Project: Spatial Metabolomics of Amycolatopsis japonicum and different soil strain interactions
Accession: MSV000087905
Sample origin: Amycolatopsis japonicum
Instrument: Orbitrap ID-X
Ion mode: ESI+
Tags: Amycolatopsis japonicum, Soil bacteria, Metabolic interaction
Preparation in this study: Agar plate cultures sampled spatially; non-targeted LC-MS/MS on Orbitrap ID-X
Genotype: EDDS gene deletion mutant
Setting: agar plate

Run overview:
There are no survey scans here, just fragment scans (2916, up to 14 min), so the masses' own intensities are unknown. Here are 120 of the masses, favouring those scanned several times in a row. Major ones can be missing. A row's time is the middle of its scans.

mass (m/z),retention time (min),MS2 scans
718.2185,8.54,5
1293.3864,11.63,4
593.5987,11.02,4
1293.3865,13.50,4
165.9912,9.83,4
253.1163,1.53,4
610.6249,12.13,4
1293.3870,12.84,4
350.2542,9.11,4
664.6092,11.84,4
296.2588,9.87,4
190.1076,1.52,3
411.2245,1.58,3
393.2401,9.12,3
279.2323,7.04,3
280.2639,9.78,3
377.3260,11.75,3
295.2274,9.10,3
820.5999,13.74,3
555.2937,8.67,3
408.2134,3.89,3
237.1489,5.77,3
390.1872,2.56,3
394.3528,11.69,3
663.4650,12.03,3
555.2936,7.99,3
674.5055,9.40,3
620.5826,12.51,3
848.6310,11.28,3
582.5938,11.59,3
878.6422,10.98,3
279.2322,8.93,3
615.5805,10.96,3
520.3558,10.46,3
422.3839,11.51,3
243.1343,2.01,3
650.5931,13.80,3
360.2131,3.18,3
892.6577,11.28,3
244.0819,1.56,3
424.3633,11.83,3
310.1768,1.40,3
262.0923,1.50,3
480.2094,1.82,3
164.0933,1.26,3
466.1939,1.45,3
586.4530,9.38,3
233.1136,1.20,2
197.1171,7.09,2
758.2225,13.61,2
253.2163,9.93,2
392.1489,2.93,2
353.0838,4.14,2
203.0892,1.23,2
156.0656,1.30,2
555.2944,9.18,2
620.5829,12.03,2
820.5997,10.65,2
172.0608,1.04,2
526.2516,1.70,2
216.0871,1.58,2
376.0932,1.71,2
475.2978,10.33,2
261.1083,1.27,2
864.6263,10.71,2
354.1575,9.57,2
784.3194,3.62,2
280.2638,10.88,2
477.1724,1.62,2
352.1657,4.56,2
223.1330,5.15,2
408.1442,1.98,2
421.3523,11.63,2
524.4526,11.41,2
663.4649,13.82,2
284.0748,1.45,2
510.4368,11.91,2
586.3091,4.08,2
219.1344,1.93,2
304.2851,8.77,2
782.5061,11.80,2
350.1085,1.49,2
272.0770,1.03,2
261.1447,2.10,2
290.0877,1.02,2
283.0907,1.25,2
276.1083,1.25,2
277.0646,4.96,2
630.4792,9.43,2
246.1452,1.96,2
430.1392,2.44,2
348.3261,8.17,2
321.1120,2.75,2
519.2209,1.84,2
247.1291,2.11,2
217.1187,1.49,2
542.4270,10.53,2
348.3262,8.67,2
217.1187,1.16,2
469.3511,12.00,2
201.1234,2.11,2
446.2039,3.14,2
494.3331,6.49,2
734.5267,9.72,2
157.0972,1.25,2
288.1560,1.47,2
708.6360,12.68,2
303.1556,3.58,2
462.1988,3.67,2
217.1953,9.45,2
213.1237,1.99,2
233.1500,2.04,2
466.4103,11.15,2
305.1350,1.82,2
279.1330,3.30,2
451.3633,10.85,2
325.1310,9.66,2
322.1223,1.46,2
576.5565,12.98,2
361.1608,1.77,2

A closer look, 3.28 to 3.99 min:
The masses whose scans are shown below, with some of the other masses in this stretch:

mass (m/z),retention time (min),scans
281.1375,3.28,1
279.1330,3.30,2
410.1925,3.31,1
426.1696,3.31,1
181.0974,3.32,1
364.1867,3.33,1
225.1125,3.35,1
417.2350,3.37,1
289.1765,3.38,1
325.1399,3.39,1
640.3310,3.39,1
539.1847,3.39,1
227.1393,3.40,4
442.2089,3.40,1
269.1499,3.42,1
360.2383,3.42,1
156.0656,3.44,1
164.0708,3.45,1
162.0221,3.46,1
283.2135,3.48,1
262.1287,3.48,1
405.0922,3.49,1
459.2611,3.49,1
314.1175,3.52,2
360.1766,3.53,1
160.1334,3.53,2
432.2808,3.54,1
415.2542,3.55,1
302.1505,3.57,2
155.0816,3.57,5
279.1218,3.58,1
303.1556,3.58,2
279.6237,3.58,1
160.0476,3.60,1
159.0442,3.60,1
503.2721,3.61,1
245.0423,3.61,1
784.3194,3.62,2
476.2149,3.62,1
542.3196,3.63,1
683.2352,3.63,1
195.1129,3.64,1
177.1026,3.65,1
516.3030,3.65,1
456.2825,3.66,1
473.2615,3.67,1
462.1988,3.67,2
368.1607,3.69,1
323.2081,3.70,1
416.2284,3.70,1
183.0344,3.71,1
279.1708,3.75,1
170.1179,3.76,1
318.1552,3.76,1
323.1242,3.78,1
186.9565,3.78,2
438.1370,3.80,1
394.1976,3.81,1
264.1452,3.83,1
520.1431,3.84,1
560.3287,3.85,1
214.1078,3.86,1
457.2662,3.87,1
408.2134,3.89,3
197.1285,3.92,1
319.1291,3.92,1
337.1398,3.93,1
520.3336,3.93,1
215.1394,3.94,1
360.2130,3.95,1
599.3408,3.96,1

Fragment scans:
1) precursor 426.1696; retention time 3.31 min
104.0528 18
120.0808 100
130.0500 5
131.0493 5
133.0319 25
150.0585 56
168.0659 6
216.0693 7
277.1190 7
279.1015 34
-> Fragments: 150.0585 C5H12NO2S+, 120.0808 C8H10N+. Likely formula C19H27N3O6S ([M+H]+, ion C19H28N3O6S+). Estimated probability 1.00. Class: Carboxylic acids and derivatives.
Chance of each structure for C19H27N3O6S [M+H]+:
  CSCCC(NC(=O)CCC(NC(=O)C(N)Cc1ccccc1)C(=O)O)C(=O)O (in silico), p=0.22
  Phe-Glu-Met, CSCCC(NC(=O)C(CCC(=O)O)NC(=O)C(N)Cc1ccccc1)C(=O)O, p=0.04
  other, p=0.74

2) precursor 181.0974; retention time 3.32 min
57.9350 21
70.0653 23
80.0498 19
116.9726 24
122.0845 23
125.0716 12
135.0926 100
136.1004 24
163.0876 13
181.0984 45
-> Ion formula C9H13N2O2+; adduct and structure open. A better scan would help confirm this.

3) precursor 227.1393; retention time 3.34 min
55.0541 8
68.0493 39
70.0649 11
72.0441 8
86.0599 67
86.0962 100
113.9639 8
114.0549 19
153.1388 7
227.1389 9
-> Formula C11H18N2O3, ion [M+H]+. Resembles cyclo(L-Leu-L-4-Hyp) (CC(C)CC1NC(=O)C2CC(O)CN2C1=O) but not peak for peak; possibly an isomer. Compound class: Carboxylic acids and derivatives.

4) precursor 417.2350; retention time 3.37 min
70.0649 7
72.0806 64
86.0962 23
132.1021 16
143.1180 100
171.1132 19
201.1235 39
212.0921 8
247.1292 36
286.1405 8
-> Assigned product ions: 247.1292 C10H19N2O5+, 201.1235 C9H17N2O3+, 171.1132 C8H15N2O2+, 143.1180 C7H15N2O+, 86.0962 C5H12N+, 72.0806 C4H10N+. Likely formula C18H32N4O7 ([M+H]+, ion C18H33N4O7+). Estimated probability 0.96. Class: Polypeptides.

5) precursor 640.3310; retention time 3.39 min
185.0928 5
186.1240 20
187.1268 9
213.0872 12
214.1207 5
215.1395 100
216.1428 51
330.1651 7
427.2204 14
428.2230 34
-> Fragment formulas: 428.2230 C16H34N3O10+, 215.1395 C10H19N2O3+, 186.1240 C8H16N3O2+. Likely formula C28H45N7O10 ([M+H]+, ion C28H46N7O10+). Estimated probability 0.90. Class: Peptidomimetics.
Chance of each structure for C28H45N7O10 [M+H]+:
  CC(C)C(NC(=O)C1CCCN1C(=O)C(CC(=O)O)NC(=O)C1CCCN1C(=O)C(NC(=O)C(N)CC(N)=O)C(C)C)C(=O)O (in silico), p=0.14
  other, p=0.86

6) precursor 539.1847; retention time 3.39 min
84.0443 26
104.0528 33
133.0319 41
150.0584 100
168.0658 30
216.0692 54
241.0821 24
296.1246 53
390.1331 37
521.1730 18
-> Fragments: 216.0692 C9H14NO3S+, 150.0584 C5H12NO2S+. Likely formula C20H34N4O9S2 ([M+H]+, ion C20H35N4O9S2+). Estimated probability 0.98. Class: Carboxylic acids and derivatives.
Chance of each structure for C20H34N4O9S2 [M+H]+:
  CSCCC(NC(=O)CCC(N)C(=O)NC(CCC(=O)NC(CCSC)C(=O)O)C(=O)O)C(=O)O (in silico), p=0.20
  other, p=0.80

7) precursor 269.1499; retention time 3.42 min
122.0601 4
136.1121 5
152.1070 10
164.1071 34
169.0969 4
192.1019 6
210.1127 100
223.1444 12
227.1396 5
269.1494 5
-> Peaks explained: 227.1396 C11H19N2O3+, 223.1444 C12H19N2O2+, 210.1127 C11H16NO3+, 192.1019 C11H14NO2+, 164.1071 C10H14NO+, 152.1070 C9H14NO+. Likely formula C13H20N2O4 ([M+H]+, ion C13H21N2O4+). Estimated probability 0.81. Class: Carboxylic acids and derivatives.
Chance of each structure for C13H20N2O4 [M+H]+:
  CC(=O)NC(CCCCNCc1ccco1)C(=O)O, p=0.14
  Cladospamide A, CC(=O)NC1CCCNC(=O)C=C(C)CCOC1=O, p=0.03
  other, p=0.83

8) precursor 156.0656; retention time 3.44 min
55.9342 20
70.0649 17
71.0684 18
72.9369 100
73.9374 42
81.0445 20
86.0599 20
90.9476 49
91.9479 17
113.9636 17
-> Ion formula C7H10NO3+; adduct and structure open. May be an in-source fragment. Some main peaks are unassigned, so the spectrum may be mixed.

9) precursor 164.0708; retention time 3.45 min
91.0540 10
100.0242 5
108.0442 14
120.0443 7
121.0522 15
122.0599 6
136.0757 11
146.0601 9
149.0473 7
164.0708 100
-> Fragment formulas: 146.0601 C9H8NO+, 136.0757 C8H10NO+, 122.0599 C7H8NO+, 120.0443 C7H6NO+, 108.0442 C6H6NO+, 91.0540 C7H7+. Ion formula C9H10NO2+; adduct and structure open. Estimated probability 1.00.

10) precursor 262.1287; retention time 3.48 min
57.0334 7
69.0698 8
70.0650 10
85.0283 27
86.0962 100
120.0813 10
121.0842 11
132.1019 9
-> Peaks explained: 120.0813 C8H10N+, 86.0962 C5H12N+, 85.0283 C4H5O2+, 70.0650 C4H8N+. Likely formula C11H19NO6 ([M+H]+, ion C11H20NO6+). Estimated probability 0.98. Class: Carboxylic acids and derivatives.
Chance of each structure for C11H19NO6 [M+H]+:
  CC(C)CC(NC(=O)CCC(O)C(=O)O)C(=O)O (in silico), p=0.15
  other, p=0.85

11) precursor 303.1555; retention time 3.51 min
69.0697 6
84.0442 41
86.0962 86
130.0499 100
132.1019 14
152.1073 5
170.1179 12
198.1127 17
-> Assigned product ions: 130.0499 C5H8NO3+, 86.0962 C5H12N+, 84.0442 C4H6NO+. Likely formula C13H22N2O6 ([M+H]+, ion C13H23N2O6+). Estimated probability 1.00. Class: Carboxylic acids and derivatives.
Chance of each structure for C13H22N2O6 [M+H]+:
  CC(=O)NC(CCC(=O)NC(CC(C)C)C(=O)O)C(=O)O (in silico), p=0.19
  other, p=0.81

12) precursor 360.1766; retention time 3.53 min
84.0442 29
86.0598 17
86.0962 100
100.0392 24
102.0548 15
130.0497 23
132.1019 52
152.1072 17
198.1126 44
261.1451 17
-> Fragments: 198.1126 C10H16NO3+, 132.1019 C6H14NO2+, 86.0962 C5H12N+. Likely formula C15H25N3O7 ([M+H]+, ion C15H26N3O7+). Estimated probability 0.97. Class: Carboxylic acids and derivatives.
Chance of each structure for C15H25N3O7 [M+H]+:
  CC(=O)NCC(=O)NC(CCC(=O)NC(CC(C)C)C(=O)O)C(=O)O (in silico), p=0.12
  other, p=0.88

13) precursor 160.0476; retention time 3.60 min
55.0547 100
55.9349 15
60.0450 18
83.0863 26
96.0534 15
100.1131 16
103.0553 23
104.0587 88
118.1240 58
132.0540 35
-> Ion formula probably C10H7O2+. The selected precursor is its M+1 isotope peak.

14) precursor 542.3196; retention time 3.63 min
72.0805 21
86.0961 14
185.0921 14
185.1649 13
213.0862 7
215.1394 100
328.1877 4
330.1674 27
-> Assigned product ions: 215.1394 C10H19N2O3+, 72.0805 C4H10N+. Likely formula C25H43N5O8 ([M+H]+, ion C25H44N5O8+). Estimated probability 0.99. Class: Polypeptides.
Chance of each structure for C25H43N5O8 [M+H]+:
  CCC(C)C(NC(=O)C(N)C(C)C)C(=O)NC(CC(=O)O)C(=O)N1CCCC1C(=O)NC(C(=O)O)C(C)C (in silico), p=0.06
  CC(C)CC(NC(=O)C(N)C(C)C)C(=O)NC(CC(=O)O)C(=O)N1CCCC1C(=O)NC(C(=O)O)C(C)C (in silico), p=0.04
  other, p=0.90

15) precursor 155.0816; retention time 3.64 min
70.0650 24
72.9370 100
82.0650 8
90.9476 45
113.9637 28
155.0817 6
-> Peaks explained: 82.0650 C5H8N+, 70.0650 C4H8N+. Ion formula probably C7H11N2O2+. Some main peaks are unassigned, so the spectrum may be mixed.

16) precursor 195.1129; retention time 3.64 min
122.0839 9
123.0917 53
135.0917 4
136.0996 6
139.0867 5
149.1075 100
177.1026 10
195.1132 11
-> Assigned product ions: 177.1026 C10H13N2O+, 149.1075 C9H13N2+, 139.0867 C7H11N2O+, 135.0917 C8H11N2+, 123.0917 C7H11N2+. Likely formula C10H14N2O2 ([M+H]+, ion C10H15N2O2+). Estimated probability 0.95. Class: Diazines.
Chance of each structure for C10H14N2O2 [M+H]+:
  4-(5,6-dimethylpyrazin-2-yl)butanoic acid, Cc1ncc(CCCC(=O)O)nc1C, p=0.10
  Cc1cnc(C)c(CCCC(=O)O)n1 (in silico), p=0.07
  Cc1cnc(CCCC(=O)O)c(C)n1 (in silico), p=0.04
  other, p=0.79

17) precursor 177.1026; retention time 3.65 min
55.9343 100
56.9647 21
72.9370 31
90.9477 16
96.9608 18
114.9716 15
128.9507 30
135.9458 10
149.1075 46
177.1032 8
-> Ion formula C10H13N2O+; adduct and structure open. This ion alone may not settle the call. Some main peaks are unassigned, so the spectrum may be mixed.

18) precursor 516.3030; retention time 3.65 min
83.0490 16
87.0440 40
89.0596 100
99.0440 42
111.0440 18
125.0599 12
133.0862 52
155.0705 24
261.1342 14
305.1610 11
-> Peaks explained: 133.0862 C6H13O3+, 89.0596 C4H9O2+. Ion formula probably C22H46NO12+. Estimated probability 0.69.
Chance of each structure for C22H42O12 [M+NH4]+:
  OCCOCCOCCOCCOC1COC2C(OCCOCCOCCOCCO)COC12, p=0.28
  O=C(CCCCC(=O)OCCOCCOCCOCCO)OCCOCCOCCOCCO, p=0.06
  OCCOCCOCCOCCOCCOC1COC2C(OCCOCCOCCO)COC12 (in silico), p=0.03
  other, p=0.63

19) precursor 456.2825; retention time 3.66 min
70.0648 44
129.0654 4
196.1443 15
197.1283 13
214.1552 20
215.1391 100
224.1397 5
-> Ion formula C21H38N5O6+; adduct and structure open. Estimated probability 1.00.

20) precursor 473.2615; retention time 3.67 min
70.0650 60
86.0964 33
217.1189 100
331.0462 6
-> Assigned product ions: 217.1189 C9H17N2O4+, 70.0650 C4H8N+. Likely formula C21H36N4O8 ([M+H]+, ion C21H37N4O8+). Estimated probability 0.99. Class: Polypeptides.

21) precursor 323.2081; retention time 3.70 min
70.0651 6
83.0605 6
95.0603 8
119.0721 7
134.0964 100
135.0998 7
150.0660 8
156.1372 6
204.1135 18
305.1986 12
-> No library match. Formula candidates: C16H27N4O3+ 0.79. Top candidate: [M+H]+ of C16H26N4O3. Assuming C16H27N4O3+: assigned ions: 204.1135 C11H14N3O+, 150.0660 C7H8N3O+, 134.0964 C9H12N+.

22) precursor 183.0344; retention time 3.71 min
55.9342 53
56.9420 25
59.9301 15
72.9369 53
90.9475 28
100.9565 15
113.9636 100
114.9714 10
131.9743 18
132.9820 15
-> Reads as inorganic or metal-containing ion. Estimated probability 0.80.

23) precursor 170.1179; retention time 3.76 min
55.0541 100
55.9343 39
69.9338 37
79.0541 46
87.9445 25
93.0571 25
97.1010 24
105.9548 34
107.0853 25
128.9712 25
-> Likely formula C9H15NO2 ([M+H]+, ion C9H16NO2+). Estimated probability 0.75.

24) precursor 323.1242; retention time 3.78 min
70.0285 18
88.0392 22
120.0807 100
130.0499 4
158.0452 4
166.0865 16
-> Fragment formulas: 166.0865 C9H12NO2+, 120.0807 C8H10N+, 88.0392 C3H6NO2+, 70.0285 C3H4NO+. Likely formula C15H18N2O6 ([M+H]+, ion C15H19N2O6+). Estimated probability 0.99. Class: Carboxylic acids and derivatives.
Chance of each structure for C15H18N2O6 [M+H]+:
  CC(=O)NC(CC(=O)O)C(=O)NC(Cc1ccccc1)C(=O)O (in silico), p=0.21
  other, p=0.79

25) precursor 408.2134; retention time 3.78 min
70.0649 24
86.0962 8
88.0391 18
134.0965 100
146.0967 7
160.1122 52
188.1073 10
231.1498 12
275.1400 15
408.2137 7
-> Likely formula C20H29N3O6 ([M+H]+, ion C20H30N3O6+). Estimated probability 0.90. Class: Carboxylic acids and derivatives. A better scan would help confirm this.
Chance of each structure for C20H29N3O6 [M+H]+:
  CC(C)CC(NC(=O)CCC(NC(=O)C(N)Cc1ccccc1)C(=O)O)C(=O)O (in silico), p=0.13
  other, p=0.87

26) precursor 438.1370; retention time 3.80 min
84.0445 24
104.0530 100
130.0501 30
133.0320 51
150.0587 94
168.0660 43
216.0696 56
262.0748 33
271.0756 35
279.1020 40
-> Assigned ions: 262.0748 C10H16NO5S+, 216.0696 C9H14NO3S+, 168.0660 C8H10NO3+, 150.0587 C5H12NO2S+, 133.0320 C5H9O2S+, 104.0530 C4H10NS+. Likely formula C16H27N3O7S2 ([M+H]+, ion C16H28N3O7S2+). Estimated probability 0.97. Class: Carboxylic acids and derivatives.
Chance of each structure for C16H27N3O7S2 [M+H]+:
  CSCCC(NC(=O)CCC(NC(=O)C(CCSC)NC=O)C(=O)O)C(=O)O (in silico), p=0.18
  other, p=0.82

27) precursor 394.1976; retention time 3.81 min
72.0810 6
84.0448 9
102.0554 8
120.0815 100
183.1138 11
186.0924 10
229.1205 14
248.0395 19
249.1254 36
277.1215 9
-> Assigned ions: 120.0815 C8H10N+, 84.0448 C4H6NO+. Likely formula C19H27N3O6 ([M+H]+, ion C19H28N3O6+). Estimated probability 0.95.
Chance of each structure for C19H27N3O6 [M+H]+:
  Phe-Glu-Val, CC(C)C(NC(=O)C(CCC(=O)O)NC(=O)C(N)Cc1ccccc1)C(=O)O, p=0.24
  Glu-Phe-Val, CC(C)C(NC(=O)C(Cc1ccccc1)NC(=O)C(N)CCC(=O)O)C(=O)O, p=0.08
  other, p=0.68

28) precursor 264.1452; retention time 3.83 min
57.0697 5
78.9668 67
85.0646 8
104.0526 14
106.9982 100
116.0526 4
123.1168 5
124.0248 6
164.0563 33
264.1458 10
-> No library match. Formula candidates: C12H26NOS2+ 0.43. Low-mass fragments fit 164.0563 C6H6N5O+, 85.0646 C5H9O+, 57.0697 C4H9+.

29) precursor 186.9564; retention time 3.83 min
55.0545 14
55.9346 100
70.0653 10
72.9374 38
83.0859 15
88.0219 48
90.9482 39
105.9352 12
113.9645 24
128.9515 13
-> Reads as inorganic or metal-containing ion. Estimated probability 0.80.

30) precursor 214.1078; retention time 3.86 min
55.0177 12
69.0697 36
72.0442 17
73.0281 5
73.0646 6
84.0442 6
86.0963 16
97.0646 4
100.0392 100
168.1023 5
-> Fragments: 100.0392 C4H6NO2+, 72.0442 C3H6NO+, 69.0697 C5H9+. [M+H-H2O]+ of C10H17NO5; a weak lead is 2-(3-carboxypropanoylamino)-3-methylpentanoic acid, CCC(C)C(NC(=O)CCC(=O)O)C(=O)O or something close to it. Estimated probability 0.64. Class: Carboxylic acids and derivatives.

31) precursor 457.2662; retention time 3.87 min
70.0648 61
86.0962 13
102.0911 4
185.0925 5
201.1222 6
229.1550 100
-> Fragments: 229.1550 C11H21N2O3+, 201.1222 C9H17N2O3+, 86.0962 C5H12N+, 70.0648 C4H8N+. Ion formula C21H37N4O7+; adduct and structure open. Estimated probability 1.00. Class: Polypeptides.

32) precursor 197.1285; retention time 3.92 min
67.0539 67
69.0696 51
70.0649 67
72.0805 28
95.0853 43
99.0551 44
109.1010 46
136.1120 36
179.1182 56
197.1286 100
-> Peaks explained: 179.1182 C10H15N2O+, 70.0649 C4H8N+, 67.0539 C5H7+. Ion formula C10H17N2O2+; adduct and structure open. Estimated probability 1.00.

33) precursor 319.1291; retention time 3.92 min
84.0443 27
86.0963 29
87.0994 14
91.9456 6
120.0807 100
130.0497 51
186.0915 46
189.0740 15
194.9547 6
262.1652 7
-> Assigned product ions: 130.0497 C5H8NO3+, 120.0807 C8H10N+. Ion formula C16H19N2O5+; adduct and structure open. Estimated probability 0.93. Class: Carboxylic acids and derivatives.
Chance of each structure:
  CC(=O)NC(CCC(=O)NC(Cc1ccccc1)C(=O)O)C(=O)O as [M+H-H2O]+ (in silico), p=0.13
  CC(=O)NC(Cc1ccccc1)C(=O)NC(CCC(=O)O)C(=O)O as [M+H-H2O]+, p=0.07
  CC(=O)NC(Cc1ccccc1)C(=O)N1C(=O)CCC1C(=O)O as [M+H]+ (in silico), p=0.04
  other, p=0.76

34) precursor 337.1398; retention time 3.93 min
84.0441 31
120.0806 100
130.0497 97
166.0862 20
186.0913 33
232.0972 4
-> Assigned product ions: 186.0913 C12H12NO+, 130.0497 C5H8NO3+, 120.0806 C8H10N+, 84.0441 C4H6NO+. Likely formula C16H20N2O6 ([M+H]+, ion C16H21N2O6+). Estimated probability 1.00. Class: Carboxylic acids and derivatives.
Chance of each structure for C16H20N2O6 [M+H]+:
  CC(=O)NC(CCC(=O)NC(Cc1ccccc1)C(=O)O)C(=O)O (in silico), p=0.19
  other, p=0.81

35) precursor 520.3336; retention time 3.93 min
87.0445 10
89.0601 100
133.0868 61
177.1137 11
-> Assigned ions: 133.0868 C6H13O3+, 89.0601 C4H9O2+, 87.0445 C4H7O2+. undecaethylene glycol, C22H46O12, [M+NH4]+, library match (level 2). SMILES OCCOCCOCCOCCOCCOCCOCCOCCOCCOCCOCCO. (Organic oxygen compounds > Organooxygen compounds)

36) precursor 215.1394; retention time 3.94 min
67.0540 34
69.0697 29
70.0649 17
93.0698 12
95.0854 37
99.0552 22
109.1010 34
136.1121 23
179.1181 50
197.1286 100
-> Fragments: 197.1286 C10H17N2O2+, 179.1181 C10H15N2O+, 109.1010 C8H13+, 95.0854 C7H11+. Ion formula C10H19N2O3+; adduct and structure open. Estimated probability 1.00.

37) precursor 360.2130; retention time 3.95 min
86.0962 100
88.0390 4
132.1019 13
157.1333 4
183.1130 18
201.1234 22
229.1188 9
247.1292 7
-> Fragments: 201.1234 C9H17N2O3+, 86.0962 C5H12N+. Likely formula C16H29N3O6 ([M+H]+, ion C16H30N3O6+). Estimated probability 0.99.
Chance of each structure for C16H29N3O6 [M+H]+:
  Ile-Asp-Ile, CCC(C)C(N)C(=O)NC(CC(=O)O)C(=O)NC(C(=O)O)C(C)CC, p=0.13
  Leu-Asp-Ile, CCC(C)C(NC(=O)C(CC(=O)O)NC(=O)C(N)CC(C)C)C(=O)O, p=0.08
  Ile-Asp-Leu, CCC(C)C(N)C(=O)NC(CC(=O)O)C(=O)NC(CC(C)C)C(=O)O, p=0.06
  Leu-Asp-Leu, CC(C)CC(N)C(=O)NC(CC(=O)O)C(=O)NC(CC(C)C)C(=O)O, p=0.06
  other, p=0.67

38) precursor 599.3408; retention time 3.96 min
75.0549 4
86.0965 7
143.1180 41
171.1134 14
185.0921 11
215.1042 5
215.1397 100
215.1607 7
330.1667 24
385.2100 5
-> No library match. Formula candidates: C27H47N6O9+ 0.09. Low-mass fragments fit 143.1180 C7H15N2O+, 86.0965 C5H12N+.

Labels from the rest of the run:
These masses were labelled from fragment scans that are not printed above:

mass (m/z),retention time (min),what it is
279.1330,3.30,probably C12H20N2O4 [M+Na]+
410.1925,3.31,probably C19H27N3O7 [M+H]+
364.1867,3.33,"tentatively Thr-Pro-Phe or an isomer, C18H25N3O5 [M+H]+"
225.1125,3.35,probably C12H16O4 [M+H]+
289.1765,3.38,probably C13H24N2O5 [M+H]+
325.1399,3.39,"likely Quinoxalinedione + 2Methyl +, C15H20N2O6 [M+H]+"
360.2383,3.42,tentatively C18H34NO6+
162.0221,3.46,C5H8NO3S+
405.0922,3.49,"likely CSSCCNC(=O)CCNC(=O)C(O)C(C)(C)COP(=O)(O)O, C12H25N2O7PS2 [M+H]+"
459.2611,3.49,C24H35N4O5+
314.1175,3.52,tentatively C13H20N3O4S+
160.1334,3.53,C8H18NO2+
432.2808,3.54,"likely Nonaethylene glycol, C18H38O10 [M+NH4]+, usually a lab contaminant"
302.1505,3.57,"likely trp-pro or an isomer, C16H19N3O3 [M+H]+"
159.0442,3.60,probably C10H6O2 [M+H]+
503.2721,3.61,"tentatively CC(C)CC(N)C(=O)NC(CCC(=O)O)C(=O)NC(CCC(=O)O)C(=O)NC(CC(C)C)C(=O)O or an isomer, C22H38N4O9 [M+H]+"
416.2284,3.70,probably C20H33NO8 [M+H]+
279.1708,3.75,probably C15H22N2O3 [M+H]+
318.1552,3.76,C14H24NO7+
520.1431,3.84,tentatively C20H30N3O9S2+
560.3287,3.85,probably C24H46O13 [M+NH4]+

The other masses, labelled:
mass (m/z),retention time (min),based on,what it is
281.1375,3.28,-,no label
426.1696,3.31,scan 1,probably C19H27N3O6S [M+H]+
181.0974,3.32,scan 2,probably C9H13N2O2+
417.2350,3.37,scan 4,probably C18H32N4O7 [M+H]+
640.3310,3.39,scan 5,probably C28H45N7O10 [M+H]+
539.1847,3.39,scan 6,probably C20H34N4O9S2 [M+H]+
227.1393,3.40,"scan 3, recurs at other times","tentatively cyclo(L-Leu-L-4-Hyp) or an isomer, C11H18N2O3 [M+H]+ (perhaps background, or a peak's tail)"
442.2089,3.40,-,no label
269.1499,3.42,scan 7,probably C13H20N2O4 [M+H]+
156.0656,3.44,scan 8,probably C7H10NO3+ (the spectrum may be mixed)
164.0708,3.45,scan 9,C9H10NO2+
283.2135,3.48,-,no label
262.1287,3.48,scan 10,probably C11H19NO6 [M+H]+
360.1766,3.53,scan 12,probably C15H25N3O7 [M+H]+
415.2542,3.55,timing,"probably [M+H]+ of the molecule that gives 432.2808 (likely Nonaethylene glycol), usually a lab contaminant"
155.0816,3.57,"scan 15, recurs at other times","tentatively C7H11N2O2+ (the spectrum may be mixed) (perhaps background, or a peak's tail)"
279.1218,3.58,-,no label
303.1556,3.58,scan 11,probably C13H22N2O6 [M+H]+
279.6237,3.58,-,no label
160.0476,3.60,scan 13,perhaps an isotope peak of C10H7O2+
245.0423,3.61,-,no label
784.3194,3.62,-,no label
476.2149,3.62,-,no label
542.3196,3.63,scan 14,probably C25H43N5O8 [M+H]+
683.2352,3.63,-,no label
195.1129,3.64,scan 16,probably C10H14N2O2 [M+H]+
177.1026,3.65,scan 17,probably C10H13N2O+ (the spectrum may be mixed)
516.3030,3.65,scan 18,tentatively C22H46NO12+
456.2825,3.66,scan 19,C21H38N5O6+
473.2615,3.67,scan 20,probably C21H36N4O8 [M+H]+
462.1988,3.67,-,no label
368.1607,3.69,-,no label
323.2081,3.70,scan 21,no label
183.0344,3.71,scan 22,probably an inorganic or metal-containing ion
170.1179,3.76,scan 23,probably C9H15NO2 [M+H]+
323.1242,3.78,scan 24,probably C15H18N2O6 [M+H]+
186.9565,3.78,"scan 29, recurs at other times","probably an inorganic or metal-containing ion (perhaps background, or a peak's tail)"
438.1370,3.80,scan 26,probably C16H27N3O7S2 [M+H]+
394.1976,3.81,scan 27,probably C19H27N3O6 [M+H]+
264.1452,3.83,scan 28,no label
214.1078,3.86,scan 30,"tentatively 2-(3-carboxypropanoylamino)-3-methylpentanoic acid or an isomer, C10H17NO5 [M+H-H2O]+"
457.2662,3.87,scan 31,C21H37N4O7+
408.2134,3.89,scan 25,probably C20H29N3O6 [M+H]+
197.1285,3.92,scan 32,C10H17N2O2+
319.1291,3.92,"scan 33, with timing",probably [M+H-H2O]+ of the molecule that gives 337.1398 (C16H20N2O6)
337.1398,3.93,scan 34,probably C16H20N2O6 [M+H]+
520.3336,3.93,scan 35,"putatively undecaethylene glycol, C22H46O12 [M+NH4]+, usually a lab contaminant"
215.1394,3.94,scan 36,C10H19N2O3+
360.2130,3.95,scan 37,probably C16H29N3O6 [M+H]+
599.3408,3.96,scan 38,no label

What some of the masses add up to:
- At 3.54 min, 2 masses probably come from one molecule, likely Nonaethylene glycol (C18H38O10), usually a lab contaminant: 432.2808 [M+NH4]+ and 415.2542 [M+H]+.
- At 3.93 min, 2 masses probably come from one molecule, C16H20N2O6: 337.1398 [M+H]+ and 319.1291 [M+H-H2O]+.